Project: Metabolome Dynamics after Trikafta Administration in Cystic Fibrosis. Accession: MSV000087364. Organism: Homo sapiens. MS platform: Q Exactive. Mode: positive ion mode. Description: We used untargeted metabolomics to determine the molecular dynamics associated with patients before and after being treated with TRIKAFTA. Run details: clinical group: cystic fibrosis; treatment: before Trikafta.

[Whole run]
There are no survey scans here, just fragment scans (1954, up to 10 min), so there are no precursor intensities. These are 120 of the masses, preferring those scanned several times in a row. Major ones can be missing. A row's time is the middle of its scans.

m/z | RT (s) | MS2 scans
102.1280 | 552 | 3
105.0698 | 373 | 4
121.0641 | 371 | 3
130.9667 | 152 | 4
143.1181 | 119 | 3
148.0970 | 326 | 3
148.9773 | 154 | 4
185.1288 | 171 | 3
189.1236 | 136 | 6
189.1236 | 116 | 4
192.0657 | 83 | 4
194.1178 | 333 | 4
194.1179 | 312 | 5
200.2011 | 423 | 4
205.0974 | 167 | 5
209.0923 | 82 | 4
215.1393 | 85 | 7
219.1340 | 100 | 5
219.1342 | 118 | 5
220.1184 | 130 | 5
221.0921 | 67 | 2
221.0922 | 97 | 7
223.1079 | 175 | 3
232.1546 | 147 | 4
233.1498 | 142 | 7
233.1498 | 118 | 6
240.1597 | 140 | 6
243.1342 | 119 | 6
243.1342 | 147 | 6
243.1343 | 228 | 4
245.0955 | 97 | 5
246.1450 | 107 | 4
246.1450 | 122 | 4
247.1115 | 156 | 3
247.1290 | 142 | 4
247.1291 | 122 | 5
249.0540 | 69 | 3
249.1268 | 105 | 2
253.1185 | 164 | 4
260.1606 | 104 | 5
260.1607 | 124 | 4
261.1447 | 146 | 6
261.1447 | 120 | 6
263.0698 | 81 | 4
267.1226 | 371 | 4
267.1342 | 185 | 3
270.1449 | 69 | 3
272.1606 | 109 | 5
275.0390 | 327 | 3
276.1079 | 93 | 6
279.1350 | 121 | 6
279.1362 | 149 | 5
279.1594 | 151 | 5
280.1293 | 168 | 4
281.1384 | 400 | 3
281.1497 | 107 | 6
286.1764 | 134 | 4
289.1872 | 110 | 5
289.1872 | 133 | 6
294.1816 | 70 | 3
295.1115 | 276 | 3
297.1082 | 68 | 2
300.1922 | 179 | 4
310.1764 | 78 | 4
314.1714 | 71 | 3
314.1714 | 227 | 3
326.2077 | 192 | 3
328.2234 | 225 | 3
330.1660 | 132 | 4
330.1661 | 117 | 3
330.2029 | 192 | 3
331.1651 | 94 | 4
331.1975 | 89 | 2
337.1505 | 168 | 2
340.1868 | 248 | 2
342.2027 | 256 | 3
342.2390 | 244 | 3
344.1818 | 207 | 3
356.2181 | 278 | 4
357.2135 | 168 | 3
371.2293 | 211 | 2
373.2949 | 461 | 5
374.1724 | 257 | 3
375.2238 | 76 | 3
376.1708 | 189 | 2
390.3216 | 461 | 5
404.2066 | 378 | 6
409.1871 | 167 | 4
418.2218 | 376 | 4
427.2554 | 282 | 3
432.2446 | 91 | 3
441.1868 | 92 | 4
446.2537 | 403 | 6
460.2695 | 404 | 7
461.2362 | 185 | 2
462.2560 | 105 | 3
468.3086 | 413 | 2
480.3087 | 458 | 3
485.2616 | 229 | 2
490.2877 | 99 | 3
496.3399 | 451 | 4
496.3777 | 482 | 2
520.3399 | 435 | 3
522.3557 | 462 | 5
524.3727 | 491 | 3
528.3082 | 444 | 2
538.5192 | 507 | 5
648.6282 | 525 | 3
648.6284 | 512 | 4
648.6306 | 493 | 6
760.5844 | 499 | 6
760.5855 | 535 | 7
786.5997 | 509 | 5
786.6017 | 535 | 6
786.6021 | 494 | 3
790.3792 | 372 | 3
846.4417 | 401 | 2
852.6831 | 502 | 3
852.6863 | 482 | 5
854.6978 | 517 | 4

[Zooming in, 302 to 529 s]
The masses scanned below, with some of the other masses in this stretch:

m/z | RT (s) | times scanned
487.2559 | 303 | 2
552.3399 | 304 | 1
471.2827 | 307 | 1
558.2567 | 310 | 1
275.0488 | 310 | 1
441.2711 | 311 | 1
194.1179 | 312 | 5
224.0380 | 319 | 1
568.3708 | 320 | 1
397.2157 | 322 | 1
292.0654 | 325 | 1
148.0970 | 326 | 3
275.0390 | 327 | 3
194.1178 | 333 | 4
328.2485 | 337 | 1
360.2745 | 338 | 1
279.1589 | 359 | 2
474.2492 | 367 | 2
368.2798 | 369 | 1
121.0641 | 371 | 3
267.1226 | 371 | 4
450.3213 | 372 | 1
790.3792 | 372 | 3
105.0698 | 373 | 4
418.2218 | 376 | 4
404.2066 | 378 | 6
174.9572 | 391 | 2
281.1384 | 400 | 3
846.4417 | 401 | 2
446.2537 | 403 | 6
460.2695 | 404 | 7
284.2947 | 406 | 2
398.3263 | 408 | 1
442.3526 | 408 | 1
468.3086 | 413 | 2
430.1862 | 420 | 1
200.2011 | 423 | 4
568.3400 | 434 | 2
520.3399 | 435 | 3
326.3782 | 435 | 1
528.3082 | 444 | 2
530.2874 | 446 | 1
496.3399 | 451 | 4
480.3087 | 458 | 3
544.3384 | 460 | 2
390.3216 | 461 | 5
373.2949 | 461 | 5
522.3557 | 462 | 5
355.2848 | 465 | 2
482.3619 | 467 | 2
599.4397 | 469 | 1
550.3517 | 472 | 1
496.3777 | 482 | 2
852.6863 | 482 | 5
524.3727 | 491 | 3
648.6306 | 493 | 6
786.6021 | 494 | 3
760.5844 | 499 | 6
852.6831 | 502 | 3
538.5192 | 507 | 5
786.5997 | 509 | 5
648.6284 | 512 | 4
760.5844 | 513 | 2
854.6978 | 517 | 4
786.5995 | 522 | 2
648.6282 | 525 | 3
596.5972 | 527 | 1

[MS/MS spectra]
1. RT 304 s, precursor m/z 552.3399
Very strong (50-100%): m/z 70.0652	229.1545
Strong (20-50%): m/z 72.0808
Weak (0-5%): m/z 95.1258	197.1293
The ion is C27H46N5O7+. Estimated probability 0.91.

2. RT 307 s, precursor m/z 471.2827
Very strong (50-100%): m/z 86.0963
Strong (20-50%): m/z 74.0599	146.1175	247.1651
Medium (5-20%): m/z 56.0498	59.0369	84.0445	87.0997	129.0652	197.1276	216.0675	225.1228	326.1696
Fragments with one fitting formula: 146.1175 C7H16NO2+, 86.0963 C5H12N+, 84.0445 C4H6NO+, 74.0599 C3H8NO+, 56.0498 C3H6N+.

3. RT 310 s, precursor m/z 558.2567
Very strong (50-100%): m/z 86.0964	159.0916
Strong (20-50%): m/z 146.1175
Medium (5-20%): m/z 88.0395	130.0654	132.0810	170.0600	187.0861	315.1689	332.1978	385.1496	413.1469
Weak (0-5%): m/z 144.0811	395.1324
Ion C27H36N5O8+, likely [M+H]+ of C27H35N5O8; structure open. Estimated probability 0.96. Likely class: Polypeptides.
Chance of each structure for C27H35N5O8 [M+H]+: COC(=O)C(CC(C)C)NC(=O)C(Cc1c[nH]c2ccccc12)NC(=O)C(CC(=O)O)NC(=O)C1CCC(=O)N1 (in silico), p=11% | CCC(C)C(NC(=O)C(Cc1c[nH]c2ccccc12)NC(=O)C(CC(=O)O)NC(=O)C1CCC(=O)N1)C(=O)OC (in silico), p=10% | not listed, p=79%

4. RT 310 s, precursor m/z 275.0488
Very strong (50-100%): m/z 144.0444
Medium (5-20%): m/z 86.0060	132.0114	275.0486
Ion C13H11N2O3S+, likely [M+H]+ of C13H10N2O3S; structure open. Estimated probability 0.98.
Chance of each structure for C13H10N2O3S [M+H]+: Indolokine A4, O=C(C1=NC(C(=O)O)CS1)c1c[nH]c2ccccc12, p=49% | not listed, p=51%

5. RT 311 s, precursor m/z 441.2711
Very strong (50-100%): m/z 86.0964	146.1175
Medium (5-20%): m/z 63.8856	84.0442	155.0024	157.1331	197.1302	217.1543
Ion C21H37N4O6+, likely [M+H]+ of C21H36N4O6; structure open. Estimated probability 0.94.
Chance of each structure for C21H36N4O6 [M+H]+: CCC(C)C(NC(=O)C1CCC(=O)N1)C(=O)NC(C)C(=O)NC(CC(C)C)C(=O)OC (in silico), p=13% | CCC(C)C(NC(=O)C1CCC(=O)N1)C(=O)NC(C)C(=O)NC(C(=O)OC)C(C)CC (in silico), p=5% | not listed, p=82%

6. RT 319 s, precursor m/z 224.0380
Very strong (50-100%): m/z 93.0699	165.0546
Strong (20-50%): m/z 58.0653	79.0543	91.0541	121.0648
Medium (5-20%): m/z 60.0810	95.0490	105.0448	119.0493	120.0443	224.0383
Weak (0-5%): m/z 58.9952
The ion is C10H10NO3S+. Estimated probability 1.00.

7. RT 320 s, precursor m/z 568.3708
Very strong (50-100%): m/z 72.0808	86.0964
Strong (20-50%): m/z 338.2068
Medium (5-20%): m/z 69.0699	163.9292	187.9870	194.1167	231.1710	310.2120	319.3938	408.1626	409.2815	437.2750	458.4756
The ion is C28H50N5O7+. Estimated probability 0.99.

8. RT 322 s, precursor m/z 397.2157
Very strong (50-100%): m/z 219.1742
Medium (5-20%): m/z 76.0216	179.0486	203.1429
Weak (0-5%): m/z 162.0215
Best ion formula, uncertain: C20H33N2O4S+. Estimated probability 0.58. Likely class: Carboxylic acids and derivatives.

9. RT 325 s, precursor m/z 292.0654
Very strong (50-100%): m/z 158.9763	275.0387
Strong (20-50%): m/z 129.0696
The ion is C16H16Cl2N+. Estimated probability 1.00.

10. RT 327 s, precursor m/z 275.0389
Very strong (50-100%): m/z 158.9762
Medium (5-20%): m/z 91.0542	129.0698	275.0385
Best ion formula, uncertain: C16H13Cl2+. Estimated probability 0.80.

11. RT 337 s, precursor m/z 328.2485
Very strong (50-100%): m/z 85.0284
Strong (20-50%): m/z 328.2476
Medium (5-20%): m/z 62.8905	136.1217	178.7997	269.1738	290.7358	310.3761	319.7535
The ion is C18H34NO4+. Estimated probability 0.90.

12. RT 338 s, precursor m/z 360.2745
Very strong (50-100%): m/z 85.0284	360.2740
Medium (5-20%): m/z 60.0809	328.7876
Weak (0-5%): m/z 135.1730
Lipid: CAR 12:0;O (C19H37NO5, [M+H]+). Only the carbons, unsaturation and extra oxygens of the chain are known.

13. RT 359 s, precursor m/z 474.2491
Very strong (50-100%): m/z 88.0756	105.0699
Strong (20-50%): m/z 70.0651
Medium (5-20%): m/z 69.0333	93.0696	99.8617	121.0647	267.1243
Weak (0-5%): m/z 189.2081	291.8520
Fragments with one fitting formula: 121.0647 C8H9O+, 105.0699 C8H9+, 93.0696 C7H9+, 88.0756 C4H10NO+, 70.0651 C4H8N+. Formula candidates: C26H36NO7+, score 0.84.

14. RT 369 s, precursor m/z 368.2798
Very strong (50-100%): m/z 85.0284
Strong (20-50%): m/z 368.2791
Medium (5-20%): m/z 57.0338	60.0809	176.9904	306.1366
The ion is C21H38NO4+. Estimated probability 0.98.

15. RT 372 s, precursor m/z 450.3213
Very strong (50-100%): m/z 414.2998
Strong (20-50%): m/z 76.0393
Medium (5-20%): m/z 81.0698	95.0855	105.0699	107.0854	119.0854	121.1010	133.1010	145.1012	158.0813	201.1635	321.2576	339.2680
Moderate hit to Glycoursodeoxycholic acid, C12CCC(C(C)CCC(=O)NCC(=O)O)C1(C)CCC1C2C(O)CC2CC(O)CCC21C; C26H43NO5 as [M+H]+. The formula is firmer than the structure. The spectrum does not separate it from glycodeoxycholic acid (CC(CCC(=O)NCC(=O)O)C1CCC2C3CCC4CC(O)CCC4(C)C3CC(O)C12C).

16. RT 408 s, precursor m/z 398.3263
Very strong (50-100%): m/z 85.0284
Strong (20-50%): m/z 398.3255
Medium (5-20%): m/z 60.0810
The ion is C23H44NO4+. Estimated probability 1.00.

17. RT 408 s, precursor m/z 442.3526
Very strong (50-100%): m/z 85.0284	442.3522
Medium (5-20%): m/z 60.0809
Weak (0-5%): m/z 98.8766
A weak lead: CAR 18:1;O, C25H47NO5, [M+H]+. Estimated probability 0.55.

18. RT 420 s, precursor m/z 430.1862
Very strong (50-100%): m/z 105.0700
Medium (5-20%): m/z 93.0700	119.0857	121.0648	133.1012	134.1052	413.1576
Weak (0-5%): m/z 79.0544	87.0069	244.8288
Best formula C23H24O7 as [M+NH4]+; not identified further.

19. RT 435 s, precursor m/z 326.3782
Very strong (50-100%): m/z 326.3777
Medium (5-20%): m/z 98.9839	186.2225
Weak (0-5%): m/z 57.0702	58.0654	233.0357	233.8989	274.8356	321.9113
[M]+ of C22H48N: Didecyl-dimethylammonium, CCCCCCCCCC[N+](C)(C)CCCCCCCCCC, or an isomer much like it. Estimated probability 0.91.

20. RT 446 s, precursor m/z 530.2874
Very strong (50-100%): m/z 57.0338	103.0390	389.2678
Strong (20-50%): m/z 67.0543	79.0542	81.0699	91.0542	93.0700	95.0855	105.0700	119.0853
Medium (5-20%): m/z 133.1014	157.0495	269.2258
The ion is C26H45NO8P+. Estimated probability 0.92. Likely class: Glycerophospholipids.

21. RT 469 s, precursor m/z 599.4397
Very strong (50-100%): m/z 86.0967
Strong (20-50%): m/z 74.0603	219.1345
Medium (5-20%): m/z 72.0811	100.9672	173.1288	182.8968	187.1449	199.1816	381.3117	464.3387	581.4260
Ion C31H59N4O7+, likely [M+H]+ of C31H58N4O7; structure open. Estimated probability 0.97.

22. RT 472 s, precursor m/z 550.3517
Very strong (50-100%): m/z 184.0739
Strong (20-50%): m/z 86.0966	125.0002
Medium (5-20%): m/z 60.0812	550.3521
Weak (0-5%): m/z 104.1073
The ion is C27H53NO8P+. Estimated probability 1.00.

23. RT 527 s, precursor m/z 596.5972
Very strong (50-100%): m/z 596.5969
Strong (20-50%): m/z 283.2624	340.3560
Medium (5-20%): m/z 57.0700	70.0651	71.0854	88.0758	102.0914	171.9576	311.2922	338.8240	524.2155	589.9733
The ion is C38H78NO3+. Estimated probability 1.00.

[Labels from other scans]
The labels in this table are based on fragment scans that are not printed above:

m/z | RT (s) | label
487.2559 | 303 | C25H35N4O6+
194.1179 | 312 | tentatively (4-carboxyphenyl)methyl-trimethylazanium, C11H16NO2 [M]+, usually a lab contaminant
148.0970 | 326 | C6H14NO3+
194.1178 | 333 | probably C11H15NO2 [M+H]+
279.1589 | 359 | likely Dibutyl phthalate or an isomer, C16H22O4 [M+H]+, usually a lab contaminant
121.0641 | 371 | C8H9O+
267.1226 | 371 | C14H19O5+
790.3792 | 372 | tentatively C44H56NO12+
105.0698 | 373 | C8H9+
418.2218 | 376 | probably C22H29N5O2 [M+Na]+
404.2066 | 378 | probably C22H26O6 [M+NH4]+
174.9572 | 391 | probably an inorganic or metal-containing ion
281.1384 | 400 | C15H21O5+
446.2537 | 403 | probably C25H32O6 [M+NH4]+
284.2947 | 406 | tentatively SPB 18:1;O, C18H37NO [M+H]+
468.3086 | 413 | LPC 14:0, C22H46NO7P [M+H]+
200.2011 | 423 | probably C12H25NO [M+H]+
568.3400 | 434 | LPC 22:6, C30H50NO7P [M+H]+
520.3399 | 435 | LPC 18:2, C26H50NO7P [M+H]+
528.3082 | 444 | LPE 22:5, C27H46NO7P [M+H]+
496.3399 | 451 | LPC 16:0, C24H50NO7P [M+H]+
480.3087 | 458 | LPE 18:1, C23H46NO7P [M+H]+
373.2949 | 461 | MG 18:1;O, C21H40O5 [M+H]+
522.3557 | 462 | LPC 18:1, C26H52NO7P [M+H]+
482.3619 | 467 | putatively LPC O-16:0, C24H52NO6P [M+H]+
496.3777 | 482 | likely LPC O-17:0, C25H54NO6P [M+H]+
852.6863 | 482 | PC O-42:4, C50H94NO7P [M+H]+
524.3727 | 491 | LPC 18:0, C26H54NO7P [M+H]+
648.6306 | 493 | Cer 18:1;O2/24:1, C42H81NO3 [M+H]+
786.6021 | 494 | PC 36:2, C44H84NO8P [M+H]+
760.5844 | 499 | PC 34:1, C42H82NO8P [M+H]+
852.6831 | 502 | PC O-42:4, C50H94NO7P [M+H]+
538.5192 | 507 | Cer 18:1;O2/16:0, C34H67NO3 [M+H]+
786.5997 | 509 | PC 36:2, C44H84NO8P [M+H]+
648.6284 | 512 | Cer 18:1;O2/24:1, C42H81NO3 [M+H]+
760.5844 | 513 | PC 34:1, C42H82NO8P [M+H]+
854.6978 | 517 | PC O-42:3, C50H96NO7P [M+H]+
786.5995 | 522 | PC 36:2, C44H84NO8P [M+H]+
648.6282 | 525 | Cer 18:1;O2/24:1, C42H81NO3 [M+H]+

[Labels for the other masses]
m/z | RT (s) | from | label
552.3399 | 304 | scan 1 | C27H46N5O7+
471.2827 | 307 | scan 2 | unknown
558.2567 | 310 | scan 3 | probably C27H35N5O8 [M+H]+
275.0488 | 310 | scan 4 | probably C13H10N2O3S [M+H]+
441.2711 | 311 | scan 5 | probably C21H36N4O6 [M+H]+
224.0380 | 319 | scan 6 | C10H10NO3S+
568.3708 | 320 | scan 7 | C28H50N5O7+
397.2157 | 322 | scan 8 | tentatively C20H33N2O4S+
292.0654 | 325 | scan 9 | C16H16Cl2N+
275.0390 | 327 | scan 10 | tentatively C16H13Cl2+
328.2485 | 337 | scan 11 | C18H34NO4+
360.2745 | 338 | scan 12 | CAR 12:0;O, C19H37NO5 [M+H]+
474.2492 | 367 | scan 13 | unknown
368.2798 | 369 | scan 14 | C21H38NO4+
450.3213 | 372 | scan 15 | tentatively Glycoursodeoxycholic acid or an isomer, C26H43NO5 [M+H]+
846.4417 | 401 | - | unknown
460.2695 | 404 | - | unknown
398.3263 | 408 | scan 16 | C23H44NO4+
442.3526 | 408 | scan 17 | tentatively CAR 18:1;O, C25H47NO5 [M+H]+
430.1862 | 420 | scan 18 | probably C23H24O7 [M+NH4]+
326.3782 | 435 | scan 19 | Didecyl-dimethylammonium or an isomer, C22H48N [M]+, usually a lab contaminant
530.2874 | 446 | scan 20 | C26H45NO8P+
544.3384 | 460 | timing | probably [M+Na]+ of the molecule that gives 522.3557 (LPC 18:1)
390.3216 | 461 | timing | probably [M+NH4]+ of the molecule that gives 373.2949 (MG 18:1;O)
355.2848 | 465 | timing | probably [M+H-H2O]+ of the molecule that gives 373.2949 (MG 18:1;O)
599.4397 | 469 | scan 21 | probably C31H58N4O7 [M+H]+
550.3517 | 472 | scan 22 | C27H53NO8P+
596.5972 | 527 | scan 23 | C38H78NO3+

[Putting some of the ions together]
- At 461 s, 3 masses probably come from one molecule, MG 18:1;O (C21H40O5): 373.2949 [M+H]+, 390.3216 [M+NH4]+ and 355.2848 [M+H-H2O]+.
- At 462 s, 2 masses probably come from one molecule, LPC 18:1 (C26H52NO7P): 522.3557 [M+H]+ and 544.3384 [M+Na]+.